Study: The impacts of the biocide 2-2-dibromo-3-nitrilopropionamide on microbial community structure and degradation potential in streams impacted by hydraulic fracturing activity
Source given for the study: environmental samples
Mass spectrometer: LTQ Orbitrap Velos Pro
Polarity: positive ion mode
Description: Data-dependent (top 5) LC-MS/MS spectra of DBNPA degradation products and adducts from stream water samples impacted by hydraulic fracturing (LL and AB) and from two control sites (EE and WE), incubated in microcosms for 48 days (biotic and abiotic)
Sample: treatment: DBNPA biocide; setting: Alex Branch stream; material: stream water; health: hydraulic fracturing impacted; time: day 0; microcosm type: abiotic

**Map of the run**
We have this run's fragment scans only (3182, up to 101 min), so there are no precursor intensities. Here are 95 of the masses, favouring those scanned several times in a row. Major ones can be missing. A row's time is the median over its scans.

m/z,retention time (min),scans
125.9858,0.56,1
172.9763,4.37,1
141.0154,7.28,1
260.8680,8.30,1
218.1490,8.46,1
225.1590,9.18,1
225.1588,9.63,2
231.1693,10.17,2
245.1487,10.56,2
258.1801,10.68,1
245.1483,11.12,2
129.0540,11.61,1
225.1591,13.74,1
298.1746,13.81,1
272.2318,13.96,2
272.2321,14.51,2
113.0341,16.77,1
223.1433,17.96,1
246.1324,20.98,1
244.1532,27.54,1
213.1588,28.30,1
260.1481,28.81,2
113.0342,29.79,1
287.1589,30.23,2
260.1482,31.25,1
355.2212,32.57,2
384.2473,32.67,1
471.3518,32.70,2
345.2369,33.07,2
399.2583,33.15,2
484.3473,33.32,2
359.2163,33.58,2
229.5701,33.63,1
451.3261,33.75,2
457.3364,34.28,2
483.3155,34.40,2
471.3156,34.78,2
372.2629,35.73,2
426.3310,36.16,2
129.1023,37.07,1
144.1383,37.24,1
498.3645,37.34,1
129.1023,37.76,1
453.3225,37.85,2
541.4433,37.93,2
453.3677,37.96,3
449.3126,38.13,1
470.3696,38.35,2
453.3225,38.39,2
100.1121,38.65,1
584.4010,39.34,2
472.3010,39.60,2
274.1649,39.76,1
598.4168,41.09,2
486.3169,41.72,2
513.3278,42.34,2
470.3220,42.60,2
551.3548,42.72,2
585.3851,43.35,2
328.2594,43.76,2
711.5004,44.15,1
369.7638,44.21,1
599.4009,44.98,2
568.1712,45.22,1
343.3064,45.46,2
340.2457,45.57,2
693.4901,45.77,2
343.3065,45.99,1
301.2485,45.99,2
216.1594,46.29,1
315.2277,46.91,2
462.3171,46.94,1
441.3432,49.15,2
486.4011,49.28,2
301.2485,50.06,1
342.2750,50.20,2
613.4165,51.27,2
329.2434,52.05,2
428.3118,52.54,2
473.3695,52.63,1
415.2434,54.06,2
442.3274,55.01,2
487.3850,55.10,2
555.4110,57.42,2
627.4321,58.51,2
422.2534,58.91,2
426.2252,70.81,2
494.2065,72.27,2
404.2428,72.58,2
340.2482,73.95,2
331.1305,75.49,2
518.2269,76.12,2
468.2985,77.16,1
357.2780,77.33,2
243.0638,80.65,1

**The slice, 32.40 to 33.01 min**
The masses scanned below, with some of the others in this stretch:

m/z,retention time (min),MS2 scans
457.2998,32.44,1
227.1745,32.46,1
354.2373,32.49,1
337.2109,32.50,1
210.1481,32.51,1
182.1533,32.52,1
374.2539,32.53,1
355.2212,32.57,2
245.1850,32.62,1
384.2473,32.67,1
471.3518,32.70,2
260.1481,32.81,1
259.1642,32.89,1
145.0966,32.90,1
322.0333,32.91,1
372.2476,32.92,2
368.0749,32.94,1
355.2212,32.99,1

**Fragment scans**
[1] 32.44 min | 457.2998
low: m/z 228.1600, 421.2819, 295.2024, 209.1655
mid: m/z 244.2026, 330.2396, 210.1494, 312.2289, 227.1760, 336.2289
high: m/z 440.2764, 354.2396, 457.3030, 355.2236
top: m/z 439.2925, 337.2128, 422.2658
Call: Ion C22H41N4O6+, likely [M+H]+ of C22H40N4O6; structure open.
Peak assignments: 210.1494 C12H20NO2+; 227.1760 C12H23N2O2+; 244.2026 C12H26N3O2+; 312.2289 C16H30N3O3+ (C6H11NO3 lost); 330.2396 C16H32N3O4+ (C6H9NO2 lost); 336.2289 C18H30N3O3+ (C4H11NO3 lost); 337.2128 C18H29N2O4+ (C4H12N2O2 lost); 354.2396 C18H32N3O4+ (C4H9NO2 lost); 355.2236 C18H31N2O5+ (C4H10N2O lost); 422.2658 C22H36N3O5+ (H2O + NH3 lost); 439.2925 C22H39N4O5+ (H2O lost); 440.2764 C22H38N3O6+ (NH3 lost); 457.3030 C22H41N4O6+ (precursor)

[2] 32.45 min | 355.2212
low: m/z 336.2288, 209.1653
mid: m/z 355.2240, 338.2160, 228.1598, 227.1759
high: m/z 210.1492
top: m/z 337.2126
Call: Best ion formula, uncertain: C18H31N2O5+.
Peak assignments: 210.1492 C12H20NO2+ (C6H11NO3 lost); 227.1759 C12H23N2O2+ (C6H8O3 lost); 228.1598 C12H22NO3+ (C6H9NO2 lost); 337.2126 C18H29N2O4+ (H2O lost); 355.2240 C18H31N2O5+ (precursor)

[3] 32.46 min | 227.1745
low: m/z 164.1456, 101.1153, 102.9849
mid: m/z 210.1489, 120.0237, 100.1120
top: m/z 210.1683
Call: Best ion formula, uncertain: C12H23N2O2+. Another ion of the same compound would help confirm this. Some main peaks are unassigned, so the spectrum may be mixed.

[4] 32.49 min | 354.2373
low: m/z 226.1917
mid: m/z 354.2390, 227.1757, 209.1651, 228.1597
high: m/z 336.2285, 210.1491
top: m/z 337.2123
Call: Ion formula C18H32N3O4+; adduct and structure open.
Peak assignments: 209.1651 C12H21N2O+ (C6H11NO3 lost); 210.1491 C12H20NO2+ (C6H12N2O2 lost); 227.1757 C12H23N2O2+ (C6H9NO2 lost); 228.1597 C12H22NO3+ (C6H10N2O lost); 336.2285 C18H30N3O3+ (H2O lost); 337.2123 C18H29N2O4+ (NH3 lost); 354.2390 C18H32N3O4+ (precursor)

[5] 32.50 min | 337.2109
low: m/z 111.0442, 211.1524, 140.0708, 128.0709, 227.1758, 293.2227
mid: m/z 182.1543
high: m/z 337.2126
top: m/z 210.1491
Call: Ion C18H29N2O4+, likely [M+H]+ of C18H28N2O4; structure open.
Peak assignments: 111.0442 C6H7O2+; 182.1543 C11H20NO+ (C7H9NO3 lost); 210.1491 C12H20NO2+ (C6H9NO2 lost); 337.2126 C18H29N2O4+ (precursor)

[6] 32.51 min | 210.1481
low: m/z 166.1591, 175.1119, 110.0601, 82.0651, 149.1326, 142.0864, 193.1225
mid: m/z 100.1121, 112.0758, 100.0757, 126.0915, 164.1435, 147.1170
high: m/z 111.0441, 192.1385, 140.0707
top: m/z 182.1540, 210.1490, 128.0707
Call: Ion formula C12H20NO2+; adduct and structure open.
Peak assignments: 100.0757 C5H10NO+ (C7H10O lost); 100.1121 C6H14N+ (C6H6O2 lost); 111.0441 C6H7O2+ (C6H13N lost); 112.0758 C6H10NO+ (C6H10O lost); 126.0915 C7H12NO+ (C5H8O lost); 128.0707 C6H10NO2+ (C6H10 lost); 140.0707 C7H10NO2+ (C5H10 lost); 147.1170 C11H15+ (CH5NO2 lost); 164.1435 C11H18N+ (CH2O2 lost); 166.1591 C11H20N+ (CO2 lost); 182.1540 C11H20NO+ (CO lost); 192.1385 C12H18NO+ (H2O lost); 210.1490 C12H20NO2+ (precursor)

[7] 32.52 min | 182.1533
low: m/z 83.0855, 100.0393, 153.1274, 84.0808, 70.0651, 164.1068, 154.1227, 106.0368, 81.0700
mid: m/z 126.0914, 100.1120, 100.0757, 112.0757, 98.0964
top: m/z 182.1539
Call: Ion C11H20NO+, likely [M+H]+ of C11H19NO; structure open.
Peak assignments: 83.0855 C6H11+ (C5H9NO lost); 84.0808 C5H10N+ (C6H10O lost); 98.0964 C6H12N+ (C5H8O lost); 100.0757 C5H10NO+ (C6H10 lost); 100.1120 C6H14N+ (C5H6O lost); 112.0757 C6H10NO+ (C5H10 lost); 126.0914 C7H12NO+ (C4H8 lost); 153.1274 C10H17O+ (CH3N lost); 182.1539 C11H20NO+ (precursor)

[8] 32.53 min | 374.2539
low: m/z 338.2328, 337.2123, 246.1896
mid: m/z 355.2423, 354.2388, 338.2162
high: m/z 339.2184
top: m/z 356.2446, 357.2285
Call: Losses from the precursor: NH3 to 357.2285, H2O to 356.2446, H2O + NH3 to 339.2184. Ranked ion formulas (unconfirmed): C19H36NO6+, score 0.69. The first would be C19H35NO6 as [M+H]+. Assuming C19H36NO6+: fragments: 357.2285 C19H33O6+, 356.2446 C19H34NO5+, 339.2184 C19H31O5+, 338.2328 C19H32NO4+.

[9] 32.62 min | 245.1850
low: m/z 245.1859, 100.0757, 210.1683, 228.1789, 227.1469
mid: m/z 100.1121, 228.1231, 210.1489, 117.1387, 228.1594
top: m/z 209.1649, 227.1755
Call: Ion C12H25N2O3+, likely [M+H]+ of C12H24N2O3; structure open.
Possible structures for C12H24N2O3 [M+H]+ (probability): 6-(6-aminohexylamino)-6-oxohexanoic acid, NCCCCCCNC(=O)CCCCC(=O)O (in silico): 0.14; other: 0.86
Peak assignments: 100.0757 C5H10NO+ (C7H15NO2 lost); 100.1121 C6H14N+ (C6H11NO3 lost); 117.1387 C6H17N2+ (C6H8O3 lost); 209.1649 C12H21N2O+ (2 H2O lost); 210.1489 C12H20NO2+ (H2O + NH3 lost); 227.1755 C12H23N2O2+ (H2O lost); 228.1594 C12H22NO3+ (NH3 lost); 245.1859 C12H25N2O3+ (precursor)

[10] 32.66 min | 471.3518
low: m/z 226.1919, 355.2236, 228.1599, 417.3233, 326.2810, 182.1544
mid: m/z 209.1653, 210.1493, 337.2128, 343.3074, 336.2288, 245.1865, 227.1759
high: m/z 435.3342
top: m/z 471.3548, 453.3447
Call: [M+H]+ of C24H46N4O5, probably NCCCCCCNC(=O)CCCCC(=O)NCCCCCCNC(=O)CCCCC(=O)O. Likely class: Fatty Acyls.
Possible structures for C24H46N4O5 [M+H]+ (probability): NCCCCCCNC(=O)CCCCC(=O)NCCCCCCNC(=O)CCCCC(=O)O: 0.75; other: 0.25
Peak assignments: 209.1653 C12H21N2O+; 210.1493 C12H20NO2+; 226.1919 C12H24N3O+; 227.1759 C12H23N2O2+ (piece *C(=O)CCCCC(=O)NCCCCCCN); 228.1599 C12H22NO3+ (piece *CCCCCCNC(=O)CCCCC(=O)O); 245.1865 C12H25N2O3+ (piece *NCCCCCCNC(=O)CCCCC(=O)O); 336.2288 C20H32O4+•; 343.3074 C18H39N4O2+ (piece *NCCCCCCNC(=O)CCCCC(=O)NCCCCCCN); 355.2236 C18H31N2O5+ (piece *C(=O)CCCCC(=O)NCCCCCCNC(=O)CCCCC(=O)O); 435.3342 C24H43N4O3+ (2 H2O lost); 453.3447 C24H45N4O4+ (H2O lost); 471.3548 C24H47N4O5+ (precursor)

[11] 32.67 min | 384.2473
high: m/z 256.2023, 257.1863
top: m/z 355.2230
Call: Ranked ion formulas (unconfirmed): C19H34N3O5+, score 0.12.

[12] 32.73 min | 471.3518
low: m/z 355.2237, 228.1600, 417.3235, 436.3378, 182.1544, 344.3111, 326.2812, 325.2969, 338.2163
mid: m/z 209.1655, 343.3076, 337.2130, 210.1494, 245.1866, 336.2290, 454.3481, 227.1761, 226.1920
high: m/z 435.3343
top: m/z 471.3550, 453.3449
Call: [M+H]+ of C24H46N4O5, probably NCCCCCCNC(=O)CCCCC(=O)NCCCCCCNC(=O)CCCCC(=O)O. Likely class: Fatty Acyls.
Possible structures for C24H46N4O5 [M+H]+ (probability): NCCCCCCNC(=O)CCCCC(=O)NCCCCCCNC(=O)CCCCC(=O)O: 0.75; other: 0.25
Peak assignments: 209.1655 C12H21N2O+; 210.1494 C12H20NO2+; 226.1920 C12H24N3O+; 227.1761 C12H23N2O2+ (piece *C(=O)CCCCC(=O)NCCCCCCN); 228.1600 C12H22NO3+ (piece *CCCCCCNC(=O)CCCCC(=O)O); 245.1866 C12H25N2O3+ (piece *NCCCCCCNC(=O)CCCCC(=O)O); 336.2290 C20H32O4+•; 343.3076 C18H39N4O2+ (piece *NCCCCCCNC(=O)CCCCC(=O)NCCCCCCN); 355.2237 C18H31N2O5+ (piece *C(=O)CCCCC(=O)NCCCCCCNC(=O)CCCCC(=O)O); 417.3235 C24H41N4O2+ (3 H2O lost); 435.3343 C24H43N4O3+ (2 H2O lost); 453.3449 C24H45N4O4+ (H2O lost); 471.3550 C24H47N4O5+ (precursor)

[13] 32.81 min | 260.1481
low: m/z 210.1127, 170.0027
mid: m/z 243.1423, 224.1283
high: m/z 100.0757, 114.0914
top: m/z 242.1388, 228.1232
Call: Ion C12H22NO5+, likely [M+H]+ of C12H21NO5; structure open.
Peak assignments: 100.0757 C5H10NO+ (C7H12O4 lost); 114.0914 C6H12NO+ (C6H10O4 lost); 210.1127 C11H16NO3+; 224.1283 C12H18NO3+ (2 H2O lost); 228.1232 C11H18NO4+ (CH4O lost); 242.1388 C12H20NO4+ (H2O lost)

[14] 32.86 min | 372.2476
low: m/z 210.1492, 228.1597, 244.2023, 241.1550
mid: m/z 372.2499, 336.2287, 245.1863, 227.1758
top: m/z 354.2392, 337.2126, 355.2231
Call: Ion C18H34N3O5+, likely [M+H]+ of C18H33N3O5; structure open.
Peak assignments: 210.1492 C12H20NO2+ (C6H14N2O3 lost); 227.1758 C12H23N2O2+ (C6H11NO3 lost); 245.1863 C12H25N2O3+ (C6H9NO2 lost); 336.2287 C18H30N3O3+ (2 H2O lost); 337.2126 C18H29N2O4+ (H2O + NH3 lost); 354.2392 C18H32N3O4+ (H2O lost); 355.2231 C18H31N2O5+ (NH3 lost); 372.2499 C18H34N3O5+ (precursor)

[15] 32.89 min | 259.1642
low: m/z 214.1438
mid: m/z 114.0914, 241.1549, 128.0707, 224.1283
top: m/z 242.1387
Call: Ion C12H23N2O4+, likely [M+H]+ of C12H22N2O4; structure open.
Possible structures for C12H22N2O4 [M+H]+ (probability): NC(=O)CCCCC(=O)NCCCCCC(=O)O (in silico): 0.12; other: 0.88
Peak assignments: 114.0914 C6H12NO+ (C6H11NO3 lost); 128.0707 C6H10NO2+ (C6H13NO2 lost); 224.1283 C12H18NO3+ (H2O + NH3 lost); 241.1549 C12H21N2O3+ (H2O lost); 242.1387 C12H20NO4+ (NH3 lost)

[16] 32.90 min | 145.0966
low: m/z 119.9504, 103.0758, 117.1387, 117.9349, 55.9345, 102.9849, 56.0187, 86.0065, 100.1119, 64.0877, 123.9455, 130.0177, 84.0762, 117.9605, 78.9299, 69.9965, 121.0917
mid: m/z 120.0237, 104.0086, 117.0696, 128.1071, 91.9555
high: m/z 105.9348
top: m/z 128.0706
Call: Ion C6H13N2O2+, likely [M+H]+ of C6H12N2O2; structure open.
Possible structures for C6H12N2O2 [M+H]+ (probability): Adipamide, NC(=O)CCCCC(N)=O: 0.15; 3-methylpentanediamide, CC(CC(N)=O)CC(N)=O: 0.03; other: 0.82
Peak assignments: 103.0758 C5H11O2+ (CH2N2 lost); 128.0706 C6H10NO2+ (NH3 lost)

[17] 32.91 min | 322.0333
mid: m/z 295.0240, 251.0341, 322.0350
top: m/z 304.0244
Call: Losses from the precursor: H2O to 304.0244, HCN to 295.0240. Ranked ion formulas (unconfirmed): C9H12N3O8S+, score 0.67. The first would be C9H11N3O8S as [M+H]+. Assuming C9H12N3O8S+: assigned product ions: 304.0244 C9H10N3O7S+, 295.0240 C8H11N2O8S+, 251.0341 C7H11N2O6S+.

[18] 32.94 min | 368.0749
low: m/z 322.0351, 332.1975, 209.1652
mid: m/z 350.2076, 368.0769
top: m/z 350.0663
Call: Losses from the precursor: H2O to 350.0663. Ranked ion formulas (unconfirmed): C19H14NO7+, score 0.71. The first would be C19H13NO7 as [M+H]+.

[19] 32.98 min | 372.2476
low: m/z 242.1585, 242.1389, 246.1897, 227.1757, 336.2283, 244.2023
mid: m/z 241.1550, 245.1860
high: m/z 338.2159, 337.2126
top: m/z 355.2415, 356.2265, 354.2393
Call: Ion formula C18H34N3O5+; adduct and structure open. A better scan would help confirm this. Some main peaks are unassigned, so the spectrum may be mixed.

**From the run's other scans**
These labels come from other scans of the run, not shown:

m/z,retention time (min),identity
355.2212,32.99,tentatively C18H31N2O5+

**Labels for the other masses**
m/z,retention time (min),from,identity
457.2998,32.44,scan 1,probably C22H40N4O6 [M+H]+
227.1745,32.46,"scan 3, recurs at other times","tentatively C12H23N2O2+ (the spectrum may be mixed) (perhaps background, or a peak's tail)"
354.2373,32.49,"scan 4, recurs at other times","C18H32N3O4+ (perhaps background, or a peak's tail)"
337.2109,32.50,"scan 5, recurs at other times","probably C18H28N2O4 [M+H]+ (perhaps background, or a peak's tail)"
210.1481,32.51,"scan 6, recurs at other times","C12H20NO2+ (perhaps background, or a peak's tail)"
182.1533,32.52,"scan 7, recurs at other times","probably C11H19NO [M+H]+ (perhaps background, or a peak's tail)"
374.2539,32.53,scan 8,unassigned
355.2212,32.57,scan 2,tentatively C18H31N2O5+
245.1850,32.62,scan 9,probably C12H24N2O3 [M+H]+
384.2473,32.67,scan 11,unassigned
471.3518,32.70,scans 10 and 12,"likely NCCCCCCNC(=O)CCCCC(=O)NCCCCCCNC(=O)CCCCC(=O)O, C24H46N4O5 [M+H]+, usually a lab contaminant"
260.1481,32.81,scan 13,probably C12H21NO5 [M+H]+
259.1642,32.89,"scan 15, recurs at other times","probably C12H22N2O4 [M+H]+ (perhaps background, or a peak's tail)"
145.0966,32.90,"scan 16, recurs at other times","probably C6H12N2O2 [M+H]+ (perhaps background, or a peak's tail)"
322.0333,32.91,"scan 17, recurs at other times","unassigned (perhaps background, or a peak's tail)"
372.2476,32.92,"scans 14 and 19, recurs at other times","probably C18H33N3O5 [M+H]+ (perhaps background, or a peak's tail)"
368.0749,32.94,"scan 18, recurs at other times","unassigned (perhaps background, or a peak's tail)"